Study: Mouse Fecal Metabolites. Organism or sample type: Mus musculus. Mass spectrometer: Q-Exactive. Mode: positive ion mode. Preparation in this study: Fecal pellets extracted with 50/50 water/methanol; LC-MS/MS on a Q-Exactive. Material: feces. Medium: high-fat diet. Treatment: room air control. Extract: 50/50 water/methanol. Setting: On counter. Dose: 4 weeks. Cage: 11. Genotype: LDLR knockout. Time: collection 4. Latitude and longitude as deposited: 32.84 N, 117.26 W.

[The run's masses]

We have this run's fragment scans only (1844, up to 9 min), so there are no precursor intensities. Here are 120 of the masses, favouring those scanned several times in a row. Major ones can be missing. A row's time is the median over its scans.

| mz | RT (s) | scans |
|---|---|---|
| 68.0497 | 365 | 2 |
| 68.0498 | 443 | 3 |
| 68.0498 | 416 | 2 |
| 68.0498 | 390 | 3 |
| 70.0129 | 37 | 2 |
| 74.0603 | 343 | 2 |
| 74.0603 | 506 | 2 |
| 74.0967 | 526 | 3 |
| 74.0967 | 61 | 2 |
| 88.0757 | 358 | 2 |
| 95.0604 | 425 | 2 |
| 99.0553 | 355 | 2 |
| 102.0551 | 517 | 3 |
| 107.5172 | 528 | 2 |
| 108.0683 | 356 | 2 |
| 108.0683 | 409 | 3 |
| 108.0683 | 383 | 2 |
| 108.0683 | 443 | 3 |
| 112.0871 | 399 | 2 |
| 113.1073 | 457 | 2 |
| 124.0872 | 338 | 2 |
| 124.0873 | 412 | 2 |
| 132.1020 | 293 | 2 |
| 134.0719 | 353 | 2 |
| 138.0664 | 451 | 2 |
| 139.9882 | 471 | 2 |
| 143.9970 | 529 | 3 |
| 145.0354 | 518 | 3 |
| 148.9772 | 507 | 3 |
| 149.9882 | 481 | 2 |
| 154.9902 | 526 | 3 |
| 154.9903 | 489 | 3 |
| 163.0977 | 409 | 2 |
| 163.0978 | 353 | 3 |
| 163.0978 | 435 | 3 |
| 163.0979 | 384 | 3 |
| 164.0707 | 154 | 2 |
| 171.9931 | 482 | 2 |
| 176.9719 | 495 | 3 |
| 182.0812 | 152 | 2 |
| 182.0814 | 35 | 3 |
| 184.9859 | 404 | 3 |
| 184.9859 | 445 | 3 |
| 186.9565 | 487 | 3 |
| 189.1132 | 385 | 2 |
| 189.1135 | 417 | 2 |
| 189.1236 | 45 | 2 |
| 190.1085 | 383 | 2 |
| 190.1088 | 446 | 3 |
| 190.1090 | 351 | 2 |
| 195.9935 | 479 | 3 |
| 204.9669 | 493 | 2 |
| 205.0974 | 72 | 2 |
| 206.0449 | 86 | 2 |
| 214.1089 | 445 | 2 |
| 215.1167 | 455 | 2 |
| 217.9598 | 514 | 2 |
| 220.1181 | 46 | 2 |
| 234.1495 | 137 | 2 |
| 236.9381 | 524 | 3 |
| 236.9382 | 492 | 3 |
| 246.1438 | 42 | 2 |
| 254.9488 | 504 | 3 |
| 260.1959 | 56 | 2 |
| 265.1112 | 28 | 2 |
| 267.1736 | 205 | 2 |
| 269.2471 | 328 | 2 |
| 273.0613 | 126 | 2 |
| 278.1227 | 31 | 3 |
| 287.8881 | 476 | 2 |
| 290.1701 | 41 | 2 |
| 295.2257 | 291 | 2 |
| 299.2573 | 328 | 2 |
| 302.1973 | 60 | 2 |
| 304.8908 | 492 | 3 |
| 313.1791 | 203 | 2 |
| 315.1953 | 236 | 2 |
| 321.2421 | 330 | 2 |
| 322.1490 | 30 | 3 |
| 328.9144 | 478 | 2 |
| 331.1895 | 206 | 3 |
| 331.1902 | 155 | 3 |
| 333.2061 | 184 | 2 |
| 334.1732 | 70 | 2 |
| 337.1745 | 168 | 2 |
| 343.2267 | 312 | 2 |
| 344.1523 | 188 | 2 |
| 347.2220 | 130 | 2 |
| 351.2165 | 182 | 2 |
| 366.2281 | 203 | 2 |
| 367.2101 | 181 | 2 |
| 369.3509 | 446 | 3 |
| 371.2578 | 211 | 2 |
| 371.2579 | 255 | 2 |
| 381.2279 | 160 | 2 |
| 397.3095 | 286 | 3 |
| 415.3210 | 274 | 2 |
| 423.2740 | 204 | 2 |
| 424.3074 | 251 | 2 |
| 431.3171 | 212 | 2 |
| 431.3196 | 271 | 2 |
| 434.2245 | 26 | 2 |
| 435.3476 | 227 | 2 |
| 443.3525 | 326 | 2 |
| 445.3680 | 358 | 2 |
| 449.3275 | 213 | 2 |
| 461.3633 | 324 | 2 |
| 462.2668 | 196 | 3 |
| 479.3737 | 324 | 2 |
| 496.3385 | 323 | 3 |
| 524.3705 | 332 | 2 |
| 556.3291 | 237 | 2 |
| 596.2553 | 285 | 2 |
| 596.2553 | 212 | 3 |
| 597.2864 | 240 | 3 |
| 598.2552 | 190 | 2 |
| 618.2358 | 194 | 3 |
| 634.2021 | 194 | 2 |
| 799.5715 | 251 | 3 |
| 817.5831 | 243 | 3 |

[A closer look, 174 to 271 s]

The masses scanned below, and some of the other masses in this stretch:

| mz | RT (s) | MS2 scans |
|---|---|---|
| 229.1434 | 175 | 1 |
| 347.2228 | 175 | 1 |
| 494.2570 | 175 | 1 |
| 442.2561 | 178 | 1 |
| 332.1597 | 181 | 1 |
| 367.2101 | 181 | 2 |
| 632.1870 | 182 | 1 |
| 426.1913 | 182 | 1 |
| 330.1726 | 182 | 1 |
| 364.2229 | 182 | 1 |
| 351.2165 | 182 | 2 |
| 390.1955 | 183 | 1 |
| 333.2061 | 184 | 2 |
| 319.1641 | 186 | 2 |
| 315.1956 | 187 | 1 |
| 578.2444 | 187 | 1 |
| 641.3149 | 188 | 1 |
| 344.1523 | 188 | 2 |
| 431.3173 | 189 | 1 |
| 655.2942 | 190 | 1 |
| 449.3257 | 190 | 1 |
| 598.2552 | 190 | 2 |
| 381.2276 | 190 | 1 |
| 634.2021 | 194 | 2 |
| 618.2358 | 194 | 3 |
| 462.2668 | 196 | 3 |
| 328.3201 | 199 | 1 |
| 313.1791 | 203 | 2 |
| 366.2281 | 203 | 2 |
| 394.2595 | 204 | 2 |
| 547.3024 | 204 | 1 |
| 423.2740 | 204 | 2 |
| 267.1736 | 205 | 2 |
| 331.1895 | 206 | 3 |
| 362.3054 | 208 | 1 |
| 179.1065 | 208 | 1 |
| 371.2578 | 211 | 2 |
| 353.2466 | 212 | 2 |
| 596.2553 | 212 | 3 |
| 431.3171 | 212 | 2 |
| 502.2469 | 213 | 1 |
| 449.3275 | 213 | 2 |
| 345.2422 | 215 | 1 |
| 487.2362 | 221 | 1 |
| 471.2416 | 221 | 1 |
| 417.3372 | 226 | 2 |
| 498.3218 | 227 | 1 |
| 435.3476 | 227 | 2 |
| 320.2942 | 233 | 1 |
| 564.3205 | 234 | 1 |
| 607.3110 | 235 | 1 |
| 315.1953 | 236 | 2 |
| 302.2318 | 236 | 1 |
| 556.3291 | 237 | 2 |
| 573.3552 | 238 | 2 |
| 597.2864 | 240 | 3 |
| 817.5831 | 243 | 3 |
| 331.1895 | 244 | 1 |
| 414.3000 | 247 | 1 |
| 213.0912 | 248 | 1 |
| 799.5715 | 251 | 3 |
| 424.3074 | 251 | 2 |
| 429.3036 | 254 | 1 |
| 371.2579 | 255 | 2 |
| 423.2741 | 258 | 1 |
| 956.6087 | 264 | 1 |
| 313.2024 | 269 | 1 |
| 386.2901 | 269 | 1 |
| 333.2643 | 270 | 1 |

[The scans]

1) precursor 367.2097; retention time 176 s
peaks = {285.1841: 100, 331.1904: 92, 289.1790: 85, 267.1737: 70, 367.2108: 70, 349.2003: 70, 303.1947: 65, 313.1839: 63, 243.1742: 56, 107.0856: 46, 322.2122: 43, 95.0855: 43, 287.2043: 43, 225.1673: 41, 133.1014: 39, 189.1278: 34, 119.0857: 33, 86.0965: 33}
Precursor loses H2O to 349.2003, 2 H2O to 331.1904, CH2O2 + H2O to 303.1947. By mass alone: 133.1014 C10H13+, 119.0857 C9H11+, 107.0856 C8H11+, 95.0855 C7H11+, 86.0965 C5H12N+. Commonly read as 86.0965 (leucine or isoleucine immonium), though other structures fit. Formula: undetermined. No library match.

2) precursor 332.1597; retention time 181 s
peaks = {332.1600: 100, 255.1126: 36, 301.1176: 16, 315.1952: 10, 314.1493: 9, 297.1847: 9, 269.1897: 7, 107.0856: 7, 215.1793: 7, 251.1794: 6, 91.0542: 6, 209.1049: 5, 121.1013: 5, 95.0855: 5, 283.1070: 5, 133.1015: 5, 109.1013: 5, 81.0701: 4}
Ion C17H22N3O4+, likely [M+H]+ of C17H21N3O4; structure open. A better scan would help confirm this. Estimated probability 0.77.
Candidates for C17H18N2O4 [M+NH4]+, with the chance of each: DMCM, CCc1c(C(=O)OC)ncc2[nH]c3cc(OC)c(OC)cc3c12: 0.15; not listed: 0.85
Fragment ions: 332.1600 = precursor; 314.1493 = C17H20N3O3+ (loss of H2O); 301.1176 = C16H17N2O4+ (loss of CH5N); 283.1070 = C16H15N2O3+; 255.1126 = C15H15N2O2+ (loss of C2H7NO2); 209.1049 = C11H15NO3+•; 133.1015 = C10H13+ (loss of C7H9N3O4); 121.1013 = C9H13+; 109.1013 = C8H13+; 107.0856 = C8H11+; 95.0855 = C7H11+; 91.0542 = C7H7+; 81.0701 = C6H9+

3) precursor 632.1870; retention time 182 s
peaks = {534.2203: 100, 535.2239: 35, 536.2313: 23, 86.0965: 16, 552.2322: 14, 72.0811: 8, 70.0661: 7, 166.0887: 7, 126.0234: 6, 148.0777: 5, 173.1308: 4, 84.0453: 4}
Precursor loses SO3 to 552.2322. By mass alone: 86.0965 C5H12N+, 72.0811 C4H10N+, 70.0661 C4H8N+. Commonly read as 86.0965 (leucine or isoleucine immonium), though other structures fit. Formula: undetermined. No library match.

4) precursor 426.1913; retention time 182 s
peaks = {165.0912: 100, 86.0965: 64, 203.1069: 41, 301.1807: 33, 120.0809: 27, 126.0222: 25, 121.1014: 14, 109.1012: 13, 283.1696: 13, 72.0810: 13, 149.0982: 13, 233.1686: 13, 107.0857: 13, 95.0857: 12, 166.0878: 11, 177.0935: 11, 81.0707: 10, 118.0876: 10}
Tentative composition C21H32NO6S+. Estimated probability 0.72.
Fragment ions: 301.1807 = C19H25O3+ (loss of C2H7NO3S); 283.1696 = C19H23O2+; 203.1069 = C13H15O2+; 177.0935 = C8H17O2S+; 165.0912 = C10H13O2+; 126.0222 = C2H8NO3S+; 121.1014 = C9H13+; 120.0809 = C8H10N+; 109.1012 = C8H13+; 107.0857 = C8H11+; 95.0857 = C7H11+; 86.0965 = C5H12N+; 81.0707 = C6H9+; 72.0810 = C4H10N+

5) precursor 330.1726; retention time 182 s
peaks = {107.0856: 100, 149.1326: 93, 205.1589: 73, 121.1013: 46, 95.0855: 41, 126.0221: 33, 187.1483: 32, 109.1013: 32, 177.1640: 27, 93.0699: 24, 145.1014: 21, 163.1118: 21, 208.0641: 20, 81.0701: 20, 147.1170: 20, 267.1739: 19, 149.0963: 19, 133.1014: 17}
Tentative composition C16H28NO4S+. A better scan would help confirm this. Estimated probability 0.75.
Fragment ions: 208.0641 = C7H14NO4S+ (loss of C9H14); 205.1589 = C14H21O+ (loss of C2H7NO3S); 187.1483 = C14H19+; 177.1640 = C13H21+ (loss of C3H7NO4S); 163.1118 = C11H15O+ (loss of C5H13NO3S); 149.1326 = C11H17+ (loss of C5H11NO4S); 149.0963 = C10H13O+ (loss of C6H15NO3S); 147.1170 = C11H15+ (loss of C5H13NO4S); 145.1014 = C11H13+; 133.1014 = C10H13+ (loss of C6H15NO4S); 126.0221 = C2H8NO3S+; 121.1013 = C9H13+; 109.1013 = C8H13+; 107.0856 = C8H11+; 95.0855 = C7H11+; 93.0699 = C7H9+; 81.0701 = C6H9+

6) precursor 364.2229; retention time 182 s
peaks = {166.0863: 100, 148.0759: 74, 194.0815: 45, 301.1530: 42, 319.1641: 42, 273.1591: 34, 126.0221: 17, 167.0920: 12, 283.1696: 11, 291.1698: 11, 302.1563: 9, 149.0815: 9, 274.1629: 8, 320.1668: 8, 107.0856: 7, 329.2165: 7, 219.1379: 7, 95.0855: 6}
Tentative composition C19H30N3O4+. A better scan would help confirm this. Estimated probability 0.75.
Fragment ions: 319.1641 = C17H23N2O4+ (loss of C2H7N); 301.1530 = C17H21N2O3+; 291.1698 = C16H23N2O3+ (loss of C3H7NO); 273.1591 = C16H21N2O2+ (loss of C3H9NO2); 219.1379 = C14H19O2+ (loss of C5H11N3O2); 194.0815 = C10H12NO3+ (loss of C9H18N2O); 166.0863 = C9H12NO2+ (loss of C10H18N2O2); 148.0759 = C9H10NO+; 107.0856 = C8H11+; 95.0855 = C7H11+

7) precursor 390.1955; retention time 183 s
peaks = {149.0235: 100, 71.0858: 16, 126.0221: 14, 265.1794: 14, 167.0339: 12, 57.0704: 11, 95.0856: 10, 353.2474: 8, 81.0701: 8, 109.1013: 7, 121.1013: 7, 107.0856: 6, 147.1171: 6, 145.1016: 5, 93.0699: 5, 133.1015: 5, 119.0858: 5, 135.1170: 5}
By mass alone: 147.1171 C11H15+, 145.1016 C11H13+, 133.1015 C10H13+, 121.1013 C9H13+, 119.0858 C9H11+, 109.1013 C8H13+, 107.0856 C8H11+, 95.0856 C7H11+, 93.0699 C7H9+, 81.0701 C6H9+, 71.0858 C5H11+, 57.0704 C4H9+. Candidate ion formulas, none certain: C18H32NO6S+ 0.22. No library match.

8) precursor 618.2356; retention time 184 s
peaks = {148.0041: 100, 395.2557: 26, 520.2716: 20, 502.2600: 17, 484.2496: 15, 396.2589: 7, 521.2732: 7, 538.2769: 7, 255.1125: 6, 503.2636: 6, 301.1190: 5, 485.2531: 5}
Tentatively 3-Sulfocholyltaurine, CC(CCC(=O)NCCS(=O)(=O)O)C1CCC2C3C(O)CC4CC(OS(=O)(=O)O)CCC4(C)C3CC(O)C12C or a related isomer (C26H45NO10S2, [M+Na]+). Estimated probability 0.51. Class: Steroids and steroid derivatives. A better scan would help confirm this.
Candidates for C26H45NO10S2 [M+Na]+, with the chance of each: 3-Sulfocholyltaurine, CC(CCC(=O)NCCS(=O)(=O)O)C1CCC2C3C(O)CC4CC(OS(=O)(=O)O)CCC4(C)C3CC(O)C12C: 0.11; CC(CCC(=O)NCCS(=O)(=O)O)C1CCC2C3C(OS(=O)(=O)O)CC4CC(O)CCC4(C)C3CC(O)C12C: 0.07; CC(CCC(=O)NCCS(=O)(=O)O)C1CCC2C3C(OS(=O)(=O)O)C(O)C4CC(O)CCC4(C)C3CCC12C: 0.06; not listed: 0.76
Fragment ions: 520.2716 = C26H43NNaO6S+ (loss of H2O4S)

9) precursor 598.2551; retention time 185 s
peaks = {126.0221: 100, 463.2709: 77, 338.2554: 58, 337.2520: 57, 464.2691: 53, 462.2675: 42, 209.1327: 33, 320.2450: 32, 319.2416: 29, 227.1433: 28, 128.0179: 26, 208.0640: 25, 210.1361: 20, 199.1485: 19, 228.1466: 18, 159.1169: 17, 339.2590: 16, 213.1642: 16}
By mass alone: 159.1169 C12H15+. Formula: undetermined. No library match.

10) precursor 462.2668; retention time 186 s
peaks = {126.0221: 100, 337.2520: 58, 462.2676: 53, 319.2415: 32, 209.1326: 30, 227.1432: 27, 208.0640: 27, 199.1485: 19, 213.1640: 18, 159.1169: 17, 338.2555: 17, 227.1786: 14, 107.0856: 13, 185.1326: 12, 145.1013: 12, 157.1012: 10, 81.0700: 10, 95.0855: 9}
Tentative composition C26H40NO4S+. Estimated probability 0.64.
Fragment ions: 462.2676 = precursor; 337.2520 = C24H33O+ (loss of C2H7NO3S); 319.2415 = C24H31+; 227.1786 = C17H23+; 227.1432 = C16H19O+; 213.1640 = C16H21+; 209.1326 = C16H17+; 208.0640 = C7H14NO4S+; 199.1485 = C15H19+; 185.1326 = C14H17+; 159.1169 = C12H15+; 157.1012 = C12H13+; 145.1013 = C11H13+; 126.0221 = C2H8NO3S+; 107.0856 = C8H11+; 95.0855 = C7H11+; 81.0700 = C6H9+

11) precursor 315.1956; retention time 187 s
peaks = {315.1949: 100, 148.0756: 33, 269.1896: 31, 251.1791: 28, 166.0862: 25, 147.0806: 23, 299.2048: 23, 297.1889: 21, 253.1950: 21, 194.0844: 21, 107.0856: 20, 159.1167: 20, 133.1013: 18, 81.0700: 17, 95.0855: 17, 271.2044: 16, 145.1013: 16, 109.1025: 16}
Composition C20H27O3+; not identified further. Estimated probability 0.99.
Fragment ions: 315.1949 = precursor; 271.2044 = C19H27O+ (loss of CO2); 269.1896 = C19H25O+ (loss of CH2O2); 253.1950 = C19H25+ (loss of CH2O3); 251.1791 = C19H23+ (loss of CH2O2 + H2O); 159.1167 = C12H15+ (loss of C8H12O3); 147.0806 = C10H11O+ (loss of C10H16O2); 145.1013 = C11H13+ (loss of C9H14O3); 133.1013 = C10H13+ (loss of C10H14O3); 107.0856 = C8H11+; 95.0855 = C7H11+; 81.0700 = C6H9+

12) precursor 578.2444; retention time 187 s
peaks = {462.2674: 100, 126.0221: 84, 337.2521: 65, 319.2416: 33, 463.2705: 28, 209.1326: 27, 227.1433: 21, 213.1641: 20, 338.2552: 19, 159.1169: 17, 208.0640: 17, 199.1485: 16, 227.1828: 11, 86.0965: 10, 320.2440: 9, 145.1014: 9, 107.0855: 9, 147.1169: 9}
Tentatively 3-Sulfocholyltaurine, CC(CCC(=O)NCCS(=O)(=O)O)C1CCC2C3C(O)CC4CC(OS(=O)(=O)O)CCC4(C)C3CC(O)C12C or a related isomer (C26H45NO10S2, [M+H-H2O]+). Estimated probability 0.52. Class: Steroids and steroid derivatives.
Candidates, with the chance of each: 3-Sulfocholyltaurine, CC(CCC(=O)NCCS(=O)(=O)O)C1CCC2C3C(O)CC4CC(OS(=O)(=O)O)CCC4(C)C3CC(O)C12C as [M+H-H2O]+: 0.20; CC(CCC(=O)NCCS(=O)(=O)O)C1CCC2C3C(OS(=O)(=O)O)CC4CC(O)CCC4(C)C3CC(O)C12C as [M+H-H2O]+: 0.07; CC(CCC(=O)NCCS(=O)(=O)O)C1CCC2C3C(O)C=C4CC(OS(=O)(=O)O)CCC4(C)C3CCC12C as [M+H]+: 0.06; not listed: 0.67
Fragment ions: 337.2521 = C24H33O+; 319.2416 = C24H31+; 227.1828 = C14H27S+; 227.1433 = C16H19O+; 213.1641 = C16H21+; 209.1326 = C16H17+; 208.0640 = C7H14NO4S+; 199.1485 = C15H19+; 159.1169 = C12H15+; 147.1169 = C11H15+; 145.1014 = C11H13+; 126.0221 = C2H8NO3S+; 107.0855 = C8H11+; 86.0965 = C5H12N+

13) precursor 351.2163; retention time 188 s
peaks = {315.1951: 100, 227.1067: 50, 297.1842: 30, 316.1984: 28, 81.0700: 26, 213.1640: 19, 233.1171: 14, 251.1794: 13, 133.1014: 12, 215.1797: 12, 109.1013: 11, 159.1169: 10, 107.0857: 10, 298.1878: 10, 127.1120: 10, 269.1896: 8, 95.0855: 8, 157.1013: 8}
Ion C20H31O5+, likely [M+H]+ of C20H30O5; structure open. Estimated probability 0.86.
Fragment ions: 315.1951 = C20H27O3+ (loss of 2 H2O); 297.1842 = C20H25O2+ (loss of 3 H2O); 269.1896 = C19H25O+; 251.1794 = C19H23+; 233.1171 = C14H17O3+ (loss of C6H14O2); 215.1797 = C16H23+ (loss of C4H8O5); 213.1640 = C16H21+ (loss of C4H10O5); 159.1169 = C12H15+ (loss of C8H16O5); 157.1013 = C12H13+ (loss of C8H18O5); 133.1014 = C10H13+; 127.1120 = C8H15O+; 109.1013 = C8H13+; 107.0857 = C8H11+; 95.0855 = C7H11+; 81.0700 = C6H9+

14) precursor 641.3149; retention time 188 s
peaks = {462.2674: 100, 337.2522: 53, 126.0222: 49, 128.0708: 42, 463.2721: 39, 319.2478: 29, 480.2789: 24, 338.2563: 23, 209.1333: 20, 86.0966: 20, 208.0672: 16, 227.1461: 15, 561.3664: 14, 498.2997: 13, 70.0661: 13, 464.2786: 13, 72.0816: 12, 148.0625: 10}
By mass alone: 86.0966 C5H12N+, 72.0816 C4H10N+, 70.0661 C4H8N+. Commonly read as 86.0966 (leucine or isoleucine immonium), though other structures fit. Formula: undetermined. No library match.

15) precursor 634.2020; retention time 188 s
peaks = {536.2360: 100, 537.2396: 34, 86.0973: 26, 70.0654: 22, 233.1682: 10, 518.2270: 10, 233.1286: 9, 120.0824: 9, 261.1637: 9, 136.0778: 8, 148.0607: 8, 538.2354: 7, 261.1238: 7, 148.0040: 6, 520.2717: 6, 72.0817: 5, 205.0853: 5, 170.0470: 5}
By mass alone: 86.0973 C5H12N+, 72.0817 C4H10N+, 70.0654 C4H8N+. Commonly read as 86.0973 (leucine or isoleucine immonium), 70.0654 (proline immonium), though other structures fit. Formula: undetermined. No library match.

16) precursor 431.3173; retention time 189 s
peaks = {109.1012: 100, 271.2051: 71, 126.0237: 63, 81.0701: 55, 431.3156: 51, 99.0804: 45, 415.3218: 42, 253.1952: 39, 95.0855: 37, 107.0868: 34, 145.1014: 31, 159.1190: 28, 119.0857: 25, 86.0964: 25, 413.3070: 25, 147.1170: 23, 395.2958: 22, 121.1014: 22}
Precursor loses H2O to 413.3070, 2 H2O to 395.2958. By mass alone: 147.1170 C11H15+, 145.1014 C11H13+, 121.1014 C9H13+, 119.0857 C9H11+, 109.1012 C8H13+, 107.0868 C8H11+, 95.0855 C7H11+, 86.0964 C5H12N+, 81.0701 C6H9+. Commonly read as 86.0964 (leucine or isoleucine immonium), though other structures fit. Formula: undetermined. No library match.

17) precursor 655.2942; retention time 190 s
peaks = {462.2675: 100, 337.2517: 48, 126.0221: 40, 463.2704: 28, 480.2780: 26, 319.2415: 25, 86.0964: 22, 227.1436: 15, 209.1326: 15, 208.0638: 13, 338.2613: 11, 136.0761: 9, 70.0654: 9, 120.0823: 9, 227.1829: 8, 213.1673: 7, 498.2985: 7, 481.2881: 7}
Ion C28H51N2O11S2+, likely [M+NH4]+ of C28H47NO11S2; structure open. Estimated probability 0.75.
Fragment ions: 338.2613 = C24H34O+•; 227.1829 = C14H27S+; 227.1436 = C16H19O+; 213.1673 = C13H25S+; 208.0638 = C7H14NO4S+; 136.0761 = C8H10NO+; 126.0221 = C2H8NO3S+; 86.0964 = C5H12N+; 70.0654 = C4H8N+

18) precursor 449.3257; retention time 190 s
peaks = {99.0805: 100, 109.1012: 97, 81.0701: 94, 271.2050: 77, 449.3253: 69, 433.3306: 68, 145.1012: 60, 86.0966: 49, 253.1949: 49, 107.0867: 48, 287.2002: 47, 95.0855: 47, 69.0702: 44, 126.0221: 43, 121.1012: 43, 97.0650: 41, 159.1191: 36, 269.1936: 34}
By mass alone: 145.1012 C11H13+, 121.1012 C9H13+, 109.1012 C8H13+, 107.0867 C8H11+, 95.0855 C7H11+, 86.0966 C5H12N+, 81.0701 C6H9+, 69.0702 C5H9+. Commonly read as 86.0966 (leucine or isoleucine immonium), though other structures fit. Formula: undetermined. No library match.

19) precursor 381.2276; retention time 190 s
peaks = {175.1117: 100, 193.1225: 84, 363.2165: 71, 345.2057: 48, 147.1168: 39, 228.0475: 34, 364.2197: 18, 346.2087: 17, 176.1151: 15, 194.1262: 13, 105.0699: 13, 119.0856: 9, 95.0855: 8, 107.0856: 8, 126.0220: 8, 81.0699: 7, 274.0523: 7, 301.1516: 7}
Ion C21H33O6+, likely [M+H]+ of C21H32O6; structure open. Estimated probability 0.75.
Fragment ions: 363.2165 = C21H31O5+ (loss of H2O); 345.2057 = C21H29O4+ (loss of 2 H2O); 193.1225 = C12H17O2+ (loss of C9H16O4); 175.1117 = C12H15O+; 147.1168 = C11H15+; 119.0856 = C9H11+; 107.0856 = C8H11+; 105.0699 = C8H9+; 95.0855 = C7H11+; 81.0699 = C6H9+

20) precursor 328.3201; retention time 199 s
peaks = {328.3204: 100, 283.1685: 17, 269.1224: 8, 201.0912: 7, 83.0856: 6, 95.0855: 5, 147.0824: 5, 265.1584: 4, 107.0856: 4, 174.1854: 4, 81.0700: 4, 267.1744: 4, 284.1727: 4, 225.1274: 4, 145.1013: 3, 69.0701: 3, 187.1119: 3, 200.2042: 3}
By mass alone: 174.1854 C10H24NO+, 107.0856 C8H11+, 95.0855 C7H11+, 83.0856 C6H11+, 81.0700 C6H9+, 69.0701 C5H9+. Formula: undetermined. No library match.

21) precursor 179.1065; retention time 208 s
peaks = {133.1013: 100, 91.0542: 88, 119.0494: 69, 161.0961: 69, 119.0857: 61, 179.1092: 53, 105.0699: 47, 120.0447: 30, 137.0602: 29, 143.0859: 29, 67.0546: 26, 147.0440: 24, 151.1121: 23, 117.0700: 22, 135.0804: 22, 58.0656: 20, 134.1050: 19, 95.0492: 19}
Precursor loses H2O to 161.0961, C3H6 to 137.0602, CH2O2 to 133.1013, C2H4O2 to 119.0857. By mass alone: 133.1013 C10H13+, 119.0857 C9H11+, 117.0700 C9H9+, 105.0699 C8H9+, 91.0542 C7H7+, 67.0546 C5H7+, 58.0656 C3H8N+. Commonly read as 91.0542 (benzyl or tropylium), though other structures fit. Formula: undetermined. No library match.

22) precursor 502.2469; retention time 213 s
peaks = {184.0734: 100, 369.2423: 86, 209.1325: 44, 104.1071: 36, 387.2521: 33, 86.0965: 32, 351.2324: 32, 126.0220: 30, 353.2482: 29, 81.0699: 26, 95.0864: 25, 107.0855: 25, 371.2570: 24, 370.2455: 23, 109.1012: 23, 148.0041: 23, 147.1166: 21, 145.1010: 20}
By mass alone: 147.1166 C11H15+, 145.1010 C11H13+, 109.1012 C8H13+, 107.0855 C8H11+, 104.1071 C5H14NO+, 95.0864 C7H11+, 86.0965 C5H12N+, 81.0699 C6H9+. Commonly read as 104.1071 (choline), though other structures fit. Formula: undetermined. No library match.

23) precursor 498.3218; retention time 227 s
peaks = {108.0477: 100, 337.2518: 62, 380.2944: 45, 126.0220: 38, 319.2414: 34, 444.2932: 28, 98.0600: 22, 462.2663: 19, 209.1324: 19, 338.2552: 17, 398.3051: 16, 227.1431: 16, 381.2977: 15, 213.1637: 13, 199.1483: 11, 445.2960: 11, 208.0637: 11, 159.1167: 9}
Tentatively CC(CCC(=O)NCCS(C)=O)C1CCC2C3C(O)CC4CC(O)CCC4(C)C3CC(O)C12C (C27H47NO5S, [M+H]+). Estimated probability 0.68. Class: Steroids and steroid derivatives.
Candidates for C27H47NO5S [M+H]+, with the chance of each: CC(CCC(=O)NCCS(C)=O)C1CCC2C3C(O)CC4CC(O)CCC4(C)C3CC(O)C12C: 0.68; not listed: 0.32
Fragment ions: 444.2932 = C27H42NO2S+ (loss of 3 H2O); 398.3051 = C26H40NO2+; 380.2944 = C26H38NO+; 337.2518 = C24H33O+; 319.2414 = C24H31+; 227.1431 = C16H19O+; 213.1637 = C16H21+; 209.1324 = C16H17+; 208.0637 = C7H14NO4S+; 199.1483 = C15H19+; 159.1167 = C12H15+; 126.0220 = C2H8NO3S+; 108.0477 = C3H10NOS+; 98.0600 = C5H8NO+

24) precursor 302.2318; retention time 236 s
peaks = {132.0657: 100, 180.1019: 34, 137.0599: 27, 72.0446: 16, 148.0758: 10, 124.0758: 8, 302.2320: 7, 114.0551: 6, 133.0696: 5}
Tentative composition C16H32NO4+. This ion alone may not settle the call. Estimated probability 0.79.
Fragment ions: 302.2320 = precursor; 148.0758 = C9H10NO+; 137.0599 = C8H9O2+; 132.0657 = C5H10NO3+ (loss of C11H22O); 124.0758 = C7H10NO+; 114.0551 = C5H8NO2+ (loss of C11H24O2); 72.0446 = C3H6NO+

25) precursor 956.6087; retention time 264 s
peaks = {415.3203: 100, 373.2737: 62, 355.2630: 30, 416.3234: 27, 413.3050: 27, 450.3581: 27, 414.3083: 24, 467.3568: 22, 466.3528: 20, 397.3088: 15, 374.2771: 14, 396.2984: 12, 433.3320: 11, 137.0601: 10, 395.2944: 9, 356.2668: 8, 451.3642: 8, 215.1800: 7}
Formula: undetermined. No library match.

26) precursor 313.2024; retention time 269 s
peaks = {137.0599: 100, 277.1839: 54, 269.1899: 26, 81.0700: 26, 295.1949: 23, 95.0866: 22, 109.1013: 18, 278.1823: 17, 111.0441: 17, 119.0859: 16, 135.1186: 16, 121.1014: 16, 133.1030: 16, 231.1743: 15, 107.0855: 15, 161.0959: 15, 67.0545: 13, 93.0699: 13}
Tentative composition C17H29O5+. Estimated probability 0.80.
Fragment ions: 231.1743 = C16H23O+; 161.0959 = C11H13O+; 137.0599 = C8H9O2+ (loss of C9H20O3); 121.1014 = C9H13+ (loss of C8H16O5); 119.0859 = C9H11+ (loss of C8H18O5); 111.0441 = C6H7O2+; 109.1013 = C8H13+; 107.0855 = C8H11+; 95.0866 = C7H11+; 93.0699 = C7H9+; 81.0700 = C6H9+; 67.0545 = C5H7+

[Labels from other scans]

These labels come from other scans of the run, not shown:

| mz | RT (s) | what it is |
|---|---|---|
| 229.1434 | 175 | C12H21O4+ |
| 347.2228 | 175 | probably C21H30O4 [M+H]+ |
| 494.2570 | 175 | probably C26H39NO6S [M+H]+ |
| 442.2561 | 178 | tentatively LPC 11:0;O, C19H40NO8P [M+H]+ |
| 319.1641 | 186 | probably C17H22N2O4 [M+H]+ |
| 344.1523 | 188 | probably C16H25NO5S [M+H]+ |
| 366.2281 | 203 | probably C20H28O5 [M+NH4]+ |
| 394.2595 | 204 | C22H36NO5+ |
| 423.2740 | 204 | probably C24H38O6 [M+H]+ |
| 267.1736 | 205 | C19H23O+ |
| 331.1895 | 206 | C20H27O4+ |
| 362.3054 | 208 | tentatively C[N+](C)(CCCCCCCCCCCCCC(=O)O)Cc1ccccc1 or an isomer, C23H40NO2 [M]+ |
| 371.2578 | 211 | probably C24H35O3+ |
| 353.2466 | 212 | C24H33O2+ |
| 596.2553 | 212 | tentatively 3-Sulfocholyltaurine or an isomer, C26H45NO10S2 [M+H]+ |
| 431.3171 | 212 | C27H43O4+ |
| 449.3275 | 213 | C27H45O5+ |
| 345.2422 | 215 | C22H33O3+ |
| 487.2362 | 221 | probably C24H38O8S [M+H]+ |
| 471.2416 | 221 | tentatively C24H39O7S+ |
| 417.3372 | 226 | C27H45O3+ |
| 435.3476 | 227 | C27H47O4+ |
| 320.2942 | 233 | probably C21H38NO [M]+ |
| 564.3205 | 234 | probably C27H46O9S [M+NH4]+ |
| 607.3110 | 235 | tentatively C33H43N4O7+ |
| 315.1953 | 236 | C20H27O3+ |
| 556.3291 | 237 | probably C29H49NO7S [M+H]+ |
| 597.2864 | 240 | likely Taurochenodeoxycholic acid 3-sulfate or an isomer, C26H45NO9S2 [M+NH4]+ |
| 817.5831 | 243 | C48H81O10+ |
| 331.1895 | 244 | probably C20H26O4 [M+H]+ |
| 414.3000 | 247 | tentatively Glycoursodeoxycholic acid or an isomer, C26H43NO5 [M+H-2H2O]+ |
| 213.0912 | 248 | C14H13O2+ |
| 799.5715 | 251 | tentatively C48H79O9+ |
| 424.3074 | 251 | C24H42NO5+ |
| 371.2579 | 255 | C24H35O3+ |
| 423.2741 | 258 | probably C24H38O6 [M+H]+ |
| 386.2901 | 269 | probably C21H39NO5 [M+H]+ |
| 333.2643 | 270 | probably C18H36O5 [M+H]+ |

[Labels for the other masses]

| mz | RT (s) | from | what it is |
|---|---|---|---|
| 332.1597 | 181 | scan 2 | probably C17H21N3O4 [M+H]+ |
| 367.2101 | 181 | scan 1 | not assigned |
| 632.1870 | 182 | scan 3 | not assigned |
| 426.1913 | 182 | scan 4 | tentatively C21H32NO6S+ |
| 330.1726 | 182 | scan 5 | tentatively C16H28NO4S+ |
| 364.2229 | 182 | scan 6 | tentatively C19H30N3O4+ |
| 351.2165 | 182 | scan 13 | probably C20H30O5 [M+H]+ |
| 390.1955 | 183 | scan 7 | not assigned |
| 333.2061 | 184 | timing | probably [M+H-H2O]+ of the molecule that gives 351.2165 (C20H30O5) |
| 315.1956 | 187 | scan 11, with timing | probably [M+H-2H2O]+ of the molecule that gives 351.2165 (C20H30O5) |
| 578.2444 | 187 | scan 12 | tentatively 3-Sulfocholyltaurine or an isomer, C26H45NO10S2 [M+H-H2O]+ |
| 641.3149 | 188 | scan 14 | not assigned |
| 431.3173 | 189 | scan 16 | not assigned |
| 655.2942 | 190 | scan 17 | probably C28H47NO11S2 [M+NH4]+ |
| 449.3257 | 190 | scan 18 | not assigned |
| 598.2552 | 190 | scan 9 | not assigned |
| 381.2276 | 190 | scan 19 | probably C21H32O6 [M+H]+ |
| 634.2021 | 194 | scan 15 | not assigned |
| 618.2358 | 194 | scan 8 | tentatively 3-Sulfocholyltaurine or an isomer, C26H45NO10S2 [M+Na]+ |
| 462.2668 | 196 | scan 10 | tentatively C26H40NO4S+ |
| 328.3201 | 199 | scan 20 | not assigned |
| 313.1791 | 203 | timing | probably [M+H-2H2O]+ of the molecule that gives 366.2281 (C20H28O5) |
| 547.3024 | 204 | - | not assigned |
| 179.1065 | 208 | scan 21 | not assigned |
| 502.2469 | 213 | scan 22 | not assigned |
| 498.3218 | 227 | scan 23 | tentatively CC(CCC(=O)NCCS(C)=O)C1CCC2C3C(O)CC4CC(O)CCC4(C)C3CC(O)C12C, C27H47NO5S [M+H]+ |
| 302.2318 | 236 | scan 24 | tentatively C16H32NO4+ |
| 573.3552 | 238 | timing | probably [M+NH4]+ of the molecule that gives 556.3291 (C29H49NO7S) |
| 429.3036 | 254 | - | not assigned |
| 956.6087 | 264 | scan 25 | not assigned |
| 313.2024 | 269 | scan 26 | tentatively C17H29O5+ |

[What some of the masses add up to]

- At 182 s, 3 masses probably come from one molecule, C20H30O5: 351.2165 [M+H]+, 333.2061 [M+H-H2O]+ and 315.1956 [M+H-2H2O]+.
- At 203 s, 2 masses probably come from one molecule, C20H28O5: 366.2281 [M+NH4]+ and 313.1791 [M+H-2H2O]+.
- At 237 s, 2 masses probably come from one molecule, C29H49NO7S: 556.3291 [M+H]+ and 573.3552 [M+NH4]+.